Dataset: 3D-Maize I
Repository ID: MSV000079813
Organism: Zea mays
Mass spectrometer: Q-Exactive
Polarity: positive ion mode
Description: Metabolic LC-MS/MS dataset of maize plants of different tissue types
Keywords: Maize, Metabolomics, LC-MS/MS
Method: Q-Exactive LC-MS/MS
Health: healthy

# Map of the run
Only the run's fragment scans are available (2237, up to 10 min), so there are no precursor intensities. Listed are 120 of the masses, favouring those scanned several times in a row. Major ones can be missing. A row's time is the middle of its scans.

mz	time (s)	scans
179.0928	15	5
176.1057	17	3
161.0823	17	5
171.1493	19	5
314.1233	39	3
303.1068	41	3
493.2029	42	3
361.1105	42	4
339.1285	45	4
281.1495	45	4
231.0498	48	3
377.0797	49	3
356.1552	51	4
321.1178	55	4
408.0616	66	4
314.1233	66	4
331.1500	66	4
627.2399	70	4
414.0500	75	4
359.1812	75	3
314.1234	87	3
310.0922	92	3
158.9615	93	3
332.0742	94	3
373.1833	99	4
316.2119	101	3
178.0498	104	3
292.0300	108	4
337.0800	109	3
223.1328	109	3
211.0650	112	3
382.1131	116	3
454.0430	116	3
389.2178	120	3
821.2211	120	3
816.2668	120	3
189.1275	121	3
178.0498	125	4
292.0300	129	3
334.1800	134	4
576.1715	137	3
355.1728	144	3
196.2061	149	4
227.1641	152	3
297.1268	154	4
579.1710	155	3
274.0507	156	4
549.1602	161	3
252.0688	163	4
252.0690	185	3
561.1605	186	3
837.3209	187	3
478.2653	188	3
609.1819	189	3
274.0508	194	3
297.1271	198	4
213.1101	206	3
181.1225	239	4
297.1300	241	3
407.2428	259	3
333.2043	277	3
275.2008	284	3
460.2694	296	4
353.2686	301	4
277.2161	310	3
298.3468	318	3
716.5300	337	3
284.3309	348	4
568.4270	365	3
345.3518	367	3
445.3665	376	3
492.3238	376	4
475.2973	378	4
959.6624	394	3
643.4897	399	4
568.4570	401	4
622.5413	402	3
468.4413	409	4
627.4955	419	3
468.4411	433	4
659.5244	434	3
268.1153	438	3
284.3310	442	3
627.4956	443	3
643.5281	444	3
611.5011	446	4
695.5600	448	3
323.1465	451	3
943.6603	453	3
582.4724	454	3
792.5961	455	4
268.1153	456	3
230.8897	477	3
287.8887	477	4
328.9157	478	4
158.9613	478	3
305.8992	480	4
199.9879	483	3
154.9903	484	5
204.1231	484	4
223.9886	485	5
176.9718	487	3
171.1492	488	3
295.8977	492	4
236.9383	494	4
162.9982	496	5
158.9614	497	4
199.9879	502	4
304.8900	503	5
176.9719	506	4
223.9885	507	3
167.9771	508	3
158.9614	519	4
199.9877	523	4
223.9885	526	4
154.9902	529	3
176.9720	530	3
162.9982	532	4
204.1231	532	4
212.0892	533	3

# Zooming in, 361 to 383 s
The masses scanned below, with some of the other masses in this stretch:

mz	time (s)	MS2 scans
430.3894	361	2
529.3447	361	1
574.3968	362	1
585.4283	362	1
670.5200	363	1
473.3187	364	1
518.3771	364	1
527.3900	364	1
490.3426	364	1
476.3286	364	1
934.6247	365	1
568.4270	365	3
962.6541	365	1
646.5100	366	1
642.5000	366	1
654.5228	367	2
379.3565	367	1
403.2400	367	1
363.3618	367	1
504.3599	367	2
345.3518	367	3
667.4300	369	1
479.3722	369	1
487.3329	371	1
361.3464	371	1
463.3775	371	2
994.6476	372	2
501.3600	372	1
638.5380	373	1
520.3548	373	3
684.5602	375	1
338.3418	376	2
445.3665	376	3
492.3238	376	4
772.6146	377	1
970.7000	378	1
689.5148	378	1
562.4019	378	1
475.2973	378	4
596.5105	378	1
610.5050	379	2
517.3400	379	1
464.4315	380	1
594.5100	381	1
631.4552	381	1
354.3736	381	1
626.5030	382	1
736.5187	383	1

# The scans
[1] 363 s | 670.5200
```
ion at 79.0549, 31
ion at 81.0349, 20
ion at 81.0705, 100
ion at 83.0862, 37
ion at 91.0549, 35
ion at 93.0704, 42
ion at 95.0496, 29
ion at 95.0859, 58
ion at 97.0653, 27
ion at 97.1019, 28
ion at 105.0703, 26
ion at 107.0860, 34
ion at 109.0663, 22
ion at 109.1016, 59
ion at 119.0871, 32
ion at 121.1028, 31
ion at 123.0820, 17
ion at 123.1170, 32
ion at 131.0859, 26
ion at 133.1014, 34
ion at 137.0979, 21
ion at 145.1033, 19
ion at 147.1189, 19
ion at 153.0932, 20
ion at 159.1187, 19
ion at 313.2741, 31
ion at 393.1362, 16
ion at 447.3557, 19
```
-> Low-mass fragments fit 109.1016 C8H13+, 95.0859 C7H11+, 93.0704 C7H9+, 83.0862 C6H11+, 81.0705 C6H9+.

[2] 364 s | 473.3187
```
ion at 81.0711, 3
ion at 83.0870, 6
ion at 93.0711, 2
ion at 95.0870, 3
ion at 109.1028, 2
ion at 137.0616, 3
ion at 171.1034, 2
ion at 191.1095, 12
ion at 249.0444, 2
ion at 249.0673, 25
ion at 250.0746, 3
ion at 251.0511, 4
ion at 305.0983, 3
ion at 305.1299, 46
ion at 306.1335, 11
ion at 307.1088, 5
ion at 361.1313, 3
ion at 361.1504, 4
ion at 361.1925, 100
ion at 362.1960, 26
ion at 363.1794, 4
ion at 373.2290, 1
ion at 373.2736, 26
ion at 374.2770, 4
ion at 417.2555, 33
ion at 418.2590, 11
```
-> Peaks explained: 417.2555 C25H38O3P+, 361.1925 C21H30O3P+, 305.1299 C17H22O3P+, 249.0673 C13H14O3P+. Ion C29H46O3P+, likely [M+H]+ of C29H45O3P; structure open. Estimated probability 0.91.
Chance of each structure for C29H45O3P [M+H]+:
  CC(C)(C)c1ccc(OP(C)(=O)Oc2ccc(C(C)(C)C)cc2C(C)(C)C)c(C(C)(C)C)c1, p=0.25
  bis(2,4-ditert-butylphenyl) methyl phosphite, COP(Oc1ccc(C(C)(C)C)cc1C(C)(C)C)Oc1ccc(C(C)(C)C)cc1C(C)(C)C, p=0.14
  Cc1cc(C(C)(C)C)c(OP(O)Oc2ccc(C(C)(C)C)cc2C(C)(C)C)c(C(C)(C)C)c1, p=0.11
  something else, p=0.50

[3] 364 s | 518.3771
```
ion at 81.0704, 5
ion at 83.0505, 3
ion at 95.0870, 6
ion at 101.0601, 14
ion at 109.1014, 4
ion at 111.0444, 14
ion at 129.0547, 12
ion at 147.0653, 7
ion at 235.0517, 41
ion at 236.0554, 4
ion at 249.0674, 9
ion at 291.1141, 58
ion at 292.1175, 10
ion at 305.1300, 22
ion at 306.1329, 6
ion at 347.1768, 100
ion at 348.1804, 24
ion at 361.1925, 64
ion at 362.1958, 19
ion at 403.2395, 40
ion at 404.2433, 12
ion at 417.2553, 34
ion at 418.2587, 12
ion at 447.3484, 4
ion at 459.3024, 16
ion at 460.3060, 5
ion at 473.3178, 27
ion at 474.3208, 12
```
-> Low-mass fragments fit 101.0601 C5H9O2+, 81.0704 C6H9+.

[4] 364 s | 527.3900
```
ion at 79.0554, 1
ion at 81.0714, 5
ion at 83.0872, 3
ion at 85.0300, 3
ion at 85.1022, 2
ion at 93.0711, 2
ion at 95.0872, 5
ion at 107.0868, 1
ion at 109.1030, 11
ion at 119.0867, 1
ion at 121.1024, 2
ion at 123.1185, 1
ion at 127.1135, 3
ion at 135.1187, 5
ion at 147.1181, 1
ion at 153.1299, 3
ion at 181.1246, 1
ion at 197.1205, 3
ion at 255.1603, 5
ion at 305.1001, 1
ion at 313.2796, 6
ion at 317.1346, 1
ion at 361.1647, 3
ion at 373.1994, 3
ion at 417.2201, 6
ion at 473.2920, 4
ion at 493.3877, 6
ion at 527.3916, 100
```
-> Best ion formula, uncertain: C28H56NaO7+. This ion alone may not settle the call.

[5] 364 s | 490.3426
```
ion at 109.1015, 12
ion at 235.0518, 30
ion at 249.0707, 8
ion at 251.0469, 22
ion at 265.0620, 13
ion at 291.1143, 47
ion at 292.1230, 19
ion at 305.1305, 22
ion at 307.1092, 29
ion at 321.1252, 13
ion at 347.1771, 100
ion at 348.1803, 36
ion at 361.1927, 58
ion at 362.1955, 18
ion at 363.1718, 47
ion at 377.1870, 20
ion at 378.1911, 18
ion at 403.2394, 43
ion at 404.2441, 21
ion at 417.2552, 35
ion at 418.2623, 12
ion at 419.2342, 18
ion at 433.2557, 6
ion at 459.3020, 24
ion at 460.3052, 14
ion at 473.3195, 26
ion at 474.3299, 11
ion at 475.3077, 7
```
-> Losses from the precursor: CH5N to 459.3020. Low-mass fragments fit 109.1015 C8H13+.

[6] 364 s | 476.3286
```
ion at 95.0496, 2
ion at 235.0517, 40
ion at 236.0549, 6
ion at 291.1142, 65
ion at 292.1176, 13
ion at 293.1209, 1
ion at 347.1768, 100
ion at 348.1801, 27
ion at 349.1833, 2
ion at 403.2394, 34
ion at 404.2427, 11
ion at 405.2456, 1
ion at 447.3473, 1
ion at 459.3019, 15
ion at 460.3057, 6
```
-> Losses from the precursor: NH3 to 459.3019. Peaks explained: 347.1768 C20H28O3P+, 291.1142 C16H20O3P+. Tentatively bis(2,4-ditert-butylphenyl) hydrogen phosphite, CC(C)(C)c1ccc(OP(O)Oc2ccc(C(C)(C)C)cc2C(C)(C)C)c(C(C)(C)C)c1 (C28H43O3P, [M+NH4]+). Estimated probability 0.59.
Chance of each structure for C28H43O3P [M+NH4]+:
  bis(2,4-ditert-butylphenyl) hydrogen phosphite, CC(C)(C)c1ccc(OP(O)Oc2ccc(C(C)(C)C)cc2C(C)(C)C)c(C(C)(C)C)c1, p=0.59
  something else, p=0.41

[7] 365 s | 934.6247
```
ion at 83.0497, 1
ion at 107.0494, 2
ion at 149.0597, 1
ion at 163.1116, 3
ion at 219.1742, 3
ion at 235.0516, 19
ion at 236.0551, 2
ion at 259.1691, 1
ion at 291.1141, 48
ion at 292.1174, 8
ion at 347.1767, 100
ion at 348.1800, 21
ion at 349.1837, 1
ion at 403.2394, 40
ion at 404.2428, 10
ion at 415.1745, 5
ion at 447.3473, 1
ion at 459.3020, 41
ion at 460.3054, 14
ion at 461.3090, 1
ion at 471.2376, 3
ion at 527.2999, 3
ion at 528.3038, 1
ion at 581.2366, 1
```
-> Elutes with scan 6, and together they fit one molecule, C28H43O3P, as [M+NH4]+ there and [2M+NH4]+ here. So this ion is probably C56H90NO6P2+.

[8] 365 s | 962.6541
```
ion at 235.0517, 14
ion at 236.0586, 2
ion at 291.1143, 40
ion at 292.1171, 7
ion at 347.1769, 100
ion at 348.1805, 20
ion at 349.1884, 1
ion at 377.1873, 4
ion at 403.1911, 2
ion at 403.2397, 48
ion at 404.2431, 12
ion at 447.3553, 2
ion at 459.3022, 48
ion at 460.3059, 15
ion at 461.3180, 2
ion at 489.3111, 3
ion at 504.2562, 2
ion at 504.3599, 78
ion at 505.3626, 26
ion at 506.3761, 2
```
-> Ion C58H94NO6P2+, likely [2M+NH4]+ of C29H45O3P; structure open. This ion alone may not settle the call. Estimated probability 0.86.

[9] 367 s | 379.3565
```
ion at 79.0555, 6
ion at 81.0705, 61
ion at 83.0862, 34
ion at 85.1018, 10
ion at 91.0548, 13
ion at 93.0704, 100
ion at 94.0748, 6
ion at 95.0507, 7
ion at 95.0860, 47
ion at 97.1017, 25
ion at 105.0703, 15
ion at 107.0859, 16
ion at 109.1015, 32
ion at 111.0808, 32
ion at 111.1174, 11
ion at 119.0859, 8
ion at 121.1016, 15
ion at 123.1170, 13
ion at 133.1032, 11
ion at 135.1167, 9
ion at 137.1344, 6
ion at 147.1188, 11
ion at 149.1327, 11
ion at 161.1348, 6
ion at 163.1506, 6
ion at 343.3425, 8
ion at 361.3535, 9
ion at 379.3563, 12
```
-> Assigned product ions: 95.0860 C7H11+, 93.0704 C7H9+, 81.0705 C6H9+. The ion is C25H47O2+. Estimated probability 0.92.

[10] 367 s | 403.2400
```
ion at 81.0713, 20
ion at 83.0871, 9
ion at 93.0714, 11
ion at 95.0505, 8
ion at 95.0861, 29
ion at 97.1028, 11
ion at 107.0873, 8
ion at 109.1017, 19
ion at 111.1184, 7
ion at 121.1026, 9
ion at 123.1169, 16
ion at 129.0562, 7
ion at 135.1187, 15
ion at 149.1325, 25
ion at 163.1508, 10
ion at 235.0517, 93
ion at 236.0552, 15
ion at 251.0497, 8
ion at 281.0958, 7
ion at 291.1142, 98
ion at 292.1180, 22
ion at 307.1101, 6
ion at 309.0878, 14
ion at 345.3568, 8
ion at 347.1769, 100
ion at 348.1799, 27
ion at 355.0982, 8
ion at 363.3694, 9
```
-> Losses from the precursor: C4H8 to 347.1769. Low-mass fragments fit 149.1325 C11H17+, 109.1017 C8H13+, 95.0861 C7H11+.

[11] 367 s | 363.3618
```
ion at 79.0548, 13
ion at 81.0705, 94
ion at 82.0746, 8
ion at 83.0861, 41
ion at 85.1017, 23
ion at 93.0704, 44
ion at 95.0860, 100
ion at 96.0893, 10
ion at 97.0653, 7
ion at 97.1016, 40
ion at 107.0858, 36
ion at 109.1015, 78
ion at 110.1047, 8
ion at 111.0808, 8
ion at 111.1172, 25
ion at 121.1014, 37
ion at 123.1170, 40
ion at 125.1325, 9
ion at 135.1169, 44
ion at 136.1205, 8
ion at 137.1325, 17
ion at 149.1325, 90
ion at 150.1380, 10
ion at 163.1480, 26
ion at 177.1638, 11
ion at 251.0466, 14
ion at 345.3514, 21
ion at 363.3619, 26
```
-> Assigned ions: 95.0860 C7H11+, 81.0705 C6H9+. The ion is C25H47O+. Estimated probability 0.99.

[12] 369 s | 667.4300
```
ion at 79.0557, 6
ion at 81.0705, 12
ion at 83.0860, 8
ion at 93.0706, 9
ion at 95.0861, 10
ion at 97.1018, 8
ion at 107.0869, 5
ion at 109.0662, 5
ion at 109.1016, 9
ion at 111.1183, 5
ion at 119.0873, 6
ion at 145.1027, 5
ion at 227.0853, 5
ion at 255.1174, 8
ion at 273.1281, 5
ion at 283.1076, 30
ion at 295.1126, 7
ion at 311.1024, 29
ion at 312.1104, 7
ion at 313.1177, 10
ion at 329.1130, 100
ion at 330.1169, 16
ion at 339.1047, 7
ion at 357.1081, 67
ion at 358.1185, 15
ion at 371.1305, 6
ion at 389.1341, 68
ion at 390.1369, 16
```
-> Low-mass fragments fit 109.1016 C8H13+, 95.0861 C7H11+, 93.0706 C7H9+, 83.0860 C6H11+, 81.0705 C6H9+.

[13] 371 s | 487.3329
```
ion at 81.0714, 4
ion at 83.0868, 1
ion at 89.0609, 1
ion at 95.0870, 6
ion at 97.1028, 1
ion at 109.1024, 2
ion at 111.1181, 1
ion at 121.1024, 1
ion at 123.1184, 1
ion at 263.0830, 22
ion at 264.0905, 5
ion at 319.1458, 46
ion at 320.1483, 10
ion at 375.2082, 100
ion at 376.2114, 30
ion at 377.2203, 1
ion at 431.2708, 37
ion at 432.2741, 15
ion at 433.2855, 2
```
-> Assigned ions: 431.2708 C26H40O3P+, 375.2082 C22H32O3P+, 319.1458 C18H24O3P+. Ion C30H48O3P+, likely [M+H]+ of C30H47O3P; structure open. Estimated probability 0.95. Class: Benzene and substituted derivatives.
Chance of each structure for C30H47O3P [M+H]+:
  CCP(=O)(Oc1ccc(C(C)(C)C)cc1C(C)(C)C)Oc1ccc(C(C)(C)C)cc1C(C)(C)C (in silico), p=0.08
  bis(2,4-ditert-butyl-6-methylphenyl) hydrogen phosphite, Cc1cc(C(C)(C)C)cc(C(C)(C)C)c1OP(O)Oc1c(C)cc(C(C)(C)C)cc1C(C)(C)C, p=0.06
  bis(2,4-ditert-butylphenyl) ethyl phosphite, CCOP(Oc1ccc(C(C)(C)C)cc1C(C)(C)C)Oc1ccc(C(C)(C)C)cc1C(C)(C)C, p=0.04
  bis(2,6-ditert-butyl-4-methylphenyl) hydrogen phosphite, Cc1cc(C(C)(C)C)c(OP(O)Oc2c(C(C)(C)C)cc(C)cc2C(C)(C)C)c(C(C)(C)C)c1, p=0.04
  something else, p=0.78

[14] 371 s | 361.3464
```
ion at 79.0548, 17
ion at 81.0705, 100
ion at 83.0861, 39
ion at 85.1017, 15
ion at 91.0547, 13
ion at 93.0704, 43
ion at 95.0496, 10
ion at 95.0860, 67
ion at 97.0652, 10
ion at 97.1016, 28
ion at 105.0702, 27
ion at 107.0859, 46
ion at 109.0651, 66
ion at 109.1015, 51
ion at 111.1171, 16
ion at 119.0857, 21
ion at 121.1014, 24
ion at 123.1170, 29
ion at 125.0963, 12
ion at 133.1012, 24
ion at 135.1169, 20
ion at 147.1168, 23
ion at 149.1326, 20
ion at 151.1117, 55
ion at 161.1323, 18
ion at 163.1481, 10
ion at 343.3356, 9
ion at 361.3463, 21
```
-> Fragment formulas: 151.1117 C10H15O+, 109.0651 C7H9O+, 95.0860 C7H11+, 81.0705 C6H9+. The ion is C25H45O+. Estimated probability 0.93.

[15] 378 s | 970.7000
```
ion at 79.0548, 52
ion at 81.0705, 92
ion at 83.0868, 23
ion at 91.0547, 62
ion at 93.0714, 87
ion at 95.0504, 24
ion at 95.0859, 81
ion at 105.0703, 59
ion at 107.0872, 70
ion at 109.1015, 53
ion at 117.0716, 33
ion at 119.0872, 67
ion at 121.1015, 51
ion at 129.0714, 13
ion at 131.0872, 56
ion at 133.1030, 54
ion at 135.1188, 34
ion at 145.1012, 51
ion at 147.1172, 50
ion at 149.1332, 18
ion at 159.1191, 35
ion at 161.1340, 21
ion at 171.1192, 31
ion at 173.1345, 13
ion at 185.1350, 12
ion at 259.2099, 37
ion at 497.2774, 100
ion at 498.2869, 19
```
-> Best ion formula, uncertain: C48H101NNaO16+. This ion alone may not settle the call. Estimated probability 0.83.

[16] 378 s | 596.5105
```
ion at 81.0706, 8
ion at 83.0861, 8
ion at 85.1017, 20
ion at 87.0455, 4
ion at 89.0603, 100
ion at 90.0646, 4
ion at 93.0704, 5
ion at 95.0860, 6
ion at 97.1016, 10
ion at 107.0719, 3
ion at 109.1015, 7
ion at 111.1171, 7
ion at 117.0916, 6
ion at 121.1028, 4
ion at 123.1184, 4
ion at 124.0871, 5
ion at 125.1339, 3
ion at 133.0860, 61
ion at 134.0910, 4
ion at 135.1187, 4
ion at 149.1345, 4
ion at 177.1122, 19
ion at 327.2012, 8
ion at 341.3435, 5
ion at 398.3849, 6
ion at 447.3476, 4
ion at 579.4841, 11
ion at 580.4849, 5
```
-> Assigned product ions: 579.4841 C32H67O8+, 85.1017 C6H13+. Ion C32H70NO8+, likely [M+NH4]+ of C32H66O8; structure open. Estimated probability 0.93.
Chance of each structure for C32H66O8 [M+NH4]+:
  CCCCCCCCCCCCCCCCCCOCCOCCOCCOCCOCCOCCOCCO, p=0.51
  something else, p=0.49

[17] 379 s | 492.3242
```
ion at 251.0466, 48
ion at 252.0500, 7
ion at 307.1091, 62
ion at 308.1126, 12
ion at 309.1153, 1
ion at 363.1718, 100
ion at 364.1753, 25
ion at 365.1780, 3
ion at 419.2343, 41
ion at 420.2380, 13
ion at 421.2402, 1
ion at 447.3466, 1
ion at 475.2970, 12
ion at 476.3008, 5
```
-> Assigned product ions: 419.2343 C24H36O4P+, 363.1718 C20H28O4P+, 307.1091 C16H20O4P+, 251.0466 C12H12O4P+. Tentatively bis(2,4-ditert-butylphenyl) hydrogen phosphate, CC(C)(C)c1ccc(OP(=O)(O)Oc2ccc(C(C)(C)C)cc2C(C)(C)C)c(C(C)(C)C)c1 (C28H43O4P, [M+NH4]+). Estimated probability 0.64.
Chance of each structure for C28H43O4P [M+NH4]+:
  bis(2,4-ditert-butylphenyl) hydrogen phosphate, CC(C)(C)c1ccc(OP(=O)(O)Oc2ccc(C(C)(C)C)cc2C(C)(C)C)c(C(C)(C)C)c1, p=0.64
  bis(2,6-ditert-butylphenyl) hydrogen phosphate, CC(C)(C)c1cccc(C(C)(C)C)c1OP(=O)(O)Oc1c(C(C)(C)C)cccc1C(C)(C)C, p=0.04
  bis(3,5-ditert-butylphenyl) hydrogen phosphate, CC(C)(C)c1cc(OP(=O)(O)Oc2cc(C(C)(C)C)cc(C(C)(C)C)c2)cc(C(C)(C)C)c1, p=0.03
  something else, p=0.29

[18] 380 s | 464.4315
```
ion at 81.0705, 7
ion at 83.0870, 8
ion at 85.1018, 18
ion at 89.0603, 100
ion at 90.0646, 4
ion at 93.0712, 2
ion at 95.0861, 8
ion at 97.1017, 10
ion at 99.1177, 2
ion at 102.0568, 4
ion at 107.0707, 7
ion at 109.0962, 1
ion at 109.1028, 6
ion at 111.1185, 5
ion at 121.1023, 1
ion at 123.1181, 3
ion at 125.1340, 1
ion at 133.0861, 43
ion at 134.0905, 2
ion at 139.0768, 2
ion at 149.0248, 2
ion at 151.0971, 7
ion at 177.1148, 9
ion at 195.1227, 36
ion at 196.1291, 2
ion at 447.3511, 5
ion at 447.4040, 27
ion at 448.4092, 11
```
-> Tentatively 2-[2-[2-(2-octadecoxyethoxy)ethoxy]ethoxy]ethanol, CCCCCCCCCCCCCCCCCCOCCOCCOCCOCCO or a related isomer (C26H54O5, [M+NH4]+). Estimated probability 0.68.

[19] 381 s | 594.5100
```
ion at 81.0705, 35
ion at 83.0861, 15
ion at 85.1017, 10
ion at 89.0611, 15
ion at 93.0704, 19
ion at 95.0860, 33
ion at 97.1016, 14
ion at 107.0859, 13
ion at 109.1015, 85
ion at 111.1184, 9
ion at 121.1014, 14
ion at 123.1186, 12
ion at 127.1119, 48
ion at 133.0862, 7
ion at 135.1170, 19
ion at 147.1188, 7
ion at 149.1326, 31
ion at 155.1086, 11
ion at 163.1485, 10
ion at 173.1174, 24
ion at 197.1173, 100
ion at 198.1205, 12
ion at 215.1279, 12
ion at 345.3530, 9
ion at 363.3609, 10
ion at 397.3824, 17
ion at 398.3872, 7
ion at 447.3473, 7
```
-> Ion C36H68NO5+, likely [M+NH4]+ of C36H64O5; structure open. A better scan would help confirm this. Estimated probability 0.72.

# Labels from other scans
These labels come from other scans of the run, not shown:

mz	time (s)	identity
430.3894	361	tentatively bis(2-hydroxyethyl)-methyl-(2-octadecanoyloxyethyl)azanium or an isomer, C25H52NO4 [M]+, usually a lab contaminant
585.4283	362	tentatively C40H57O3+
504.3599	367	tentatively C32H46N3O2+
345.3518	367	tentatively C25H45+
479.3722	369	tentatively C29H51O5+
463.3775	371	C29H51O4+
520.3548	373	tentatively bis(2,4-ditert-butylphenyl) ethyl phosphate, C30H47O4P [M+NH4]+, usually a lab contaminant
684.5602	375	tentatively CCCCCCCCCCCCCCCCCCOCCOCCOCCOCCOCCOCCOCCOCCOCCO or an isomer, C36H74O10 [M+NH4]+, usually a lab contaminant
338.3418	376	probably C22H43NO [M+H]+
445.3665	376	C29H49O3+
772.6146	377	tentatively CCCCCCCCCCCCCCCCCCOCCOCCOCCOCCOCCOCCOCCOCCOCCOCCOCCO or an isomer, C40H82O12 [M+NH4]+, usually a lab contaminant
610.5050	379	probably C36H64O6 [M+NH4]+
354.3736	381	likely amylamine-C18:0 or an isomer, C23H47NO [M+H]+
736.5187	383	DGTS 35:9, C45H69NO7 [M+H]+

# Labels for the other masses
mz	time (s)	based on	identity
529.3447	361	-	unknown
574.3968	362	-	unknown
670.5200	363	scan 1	unknown
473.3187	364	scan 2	probably C29H45O3P [M+H]+
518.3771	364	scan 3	unknown
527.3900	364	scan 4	tentatively C28H56NaO7+
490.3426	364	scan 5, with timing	probably [M+NH4]+ of the molecule that gives 962.6541 (C29H45O3P)
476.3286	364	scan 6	tentatively bis(2,4-ditert-butylphenyl) hydrogen phosphite, C28H43O3P [M+NH4]+, usually a lab contaminant
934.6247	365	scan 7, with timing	probably [2M+NH4]+ of the molecule that gives 476.3286 (C28H43O3P), usually a lab contaminant
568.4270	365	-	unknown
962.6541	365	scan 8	probably C29H45O3P [2M+NH4]+
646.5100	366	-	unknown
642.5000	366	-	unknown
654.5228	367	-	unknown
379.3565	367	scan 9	C25H47O2+
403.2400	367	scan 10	unknown
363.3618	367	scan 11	C25H47O+
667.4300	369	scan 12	unknown
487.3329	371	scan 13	probably C30H47O3P [M+H]+
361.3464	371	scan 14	C25H45O+
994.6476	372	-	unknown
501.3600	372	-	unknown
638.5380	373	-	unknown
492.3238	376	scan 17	tentatively bis(2,4-ditert-butylphenyl) hydrogen phosphate, C28H43O4P [M+NH4]+, usually a lab contaminant
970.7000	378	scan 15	tentatively C48H101NNaO16+
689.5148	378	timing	probably [M+Na]+ of the molecule that gives 684.5602 (C36H74O10), usually a lab contaminant
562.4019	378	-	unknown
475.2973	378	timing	probably [M+H]+ of the molecule that gives 492.3238 (C28H43O4P), usually a lab contaminant
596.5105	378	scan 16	probably C32H66O8 [M+NH4]+
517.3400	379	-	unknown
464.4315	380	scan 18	tentatively 2-[2-[2-(2-octadecoxyethoxy)ethoxy]ethoxy]ethanol or an isomer, C26H54O5 [M+NH4]+, usually a lab contaminant
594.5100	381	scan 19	probably C36H64O5 [M+NH4]+
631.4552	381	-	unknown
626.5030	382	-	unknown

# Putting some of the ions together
- At 364 s, 2 masses probably come from one molecule, tentatively bis(2,4-ditert-butylphenyl) hydrogen phosphite (C28H43O3P), usually a lab contaminant: 476.3286 [M+NH4]+ and 934.6247 [2M+NH4]+.
- At 365 s, 2 masses probably come from one molecule, C29H45O3P: 962.6541 [2M+NH4]+ and 490.3426 [M+NH4]+.
- At 375 s, 2 masses probably come from one molecule, tentatively CCCCCCCCCCCCCCCCCCOCCOCCOCCOCCOCCOCCOCCOCCOCCO or an isomer (C36H74O10), usually a lab contaminant: 684.5602 [M+NH4]+ and 689.5148 [M+Na]+.
- At 376 s, 2 masses probably come from one molecule, tentatively bis(2,4-ditert-butylphenyl) hydrogen phosphate (C28H43O4P), usually a lab contaminant: 492.3238 [M+NH4]+ and 475.2973 [M+H]+.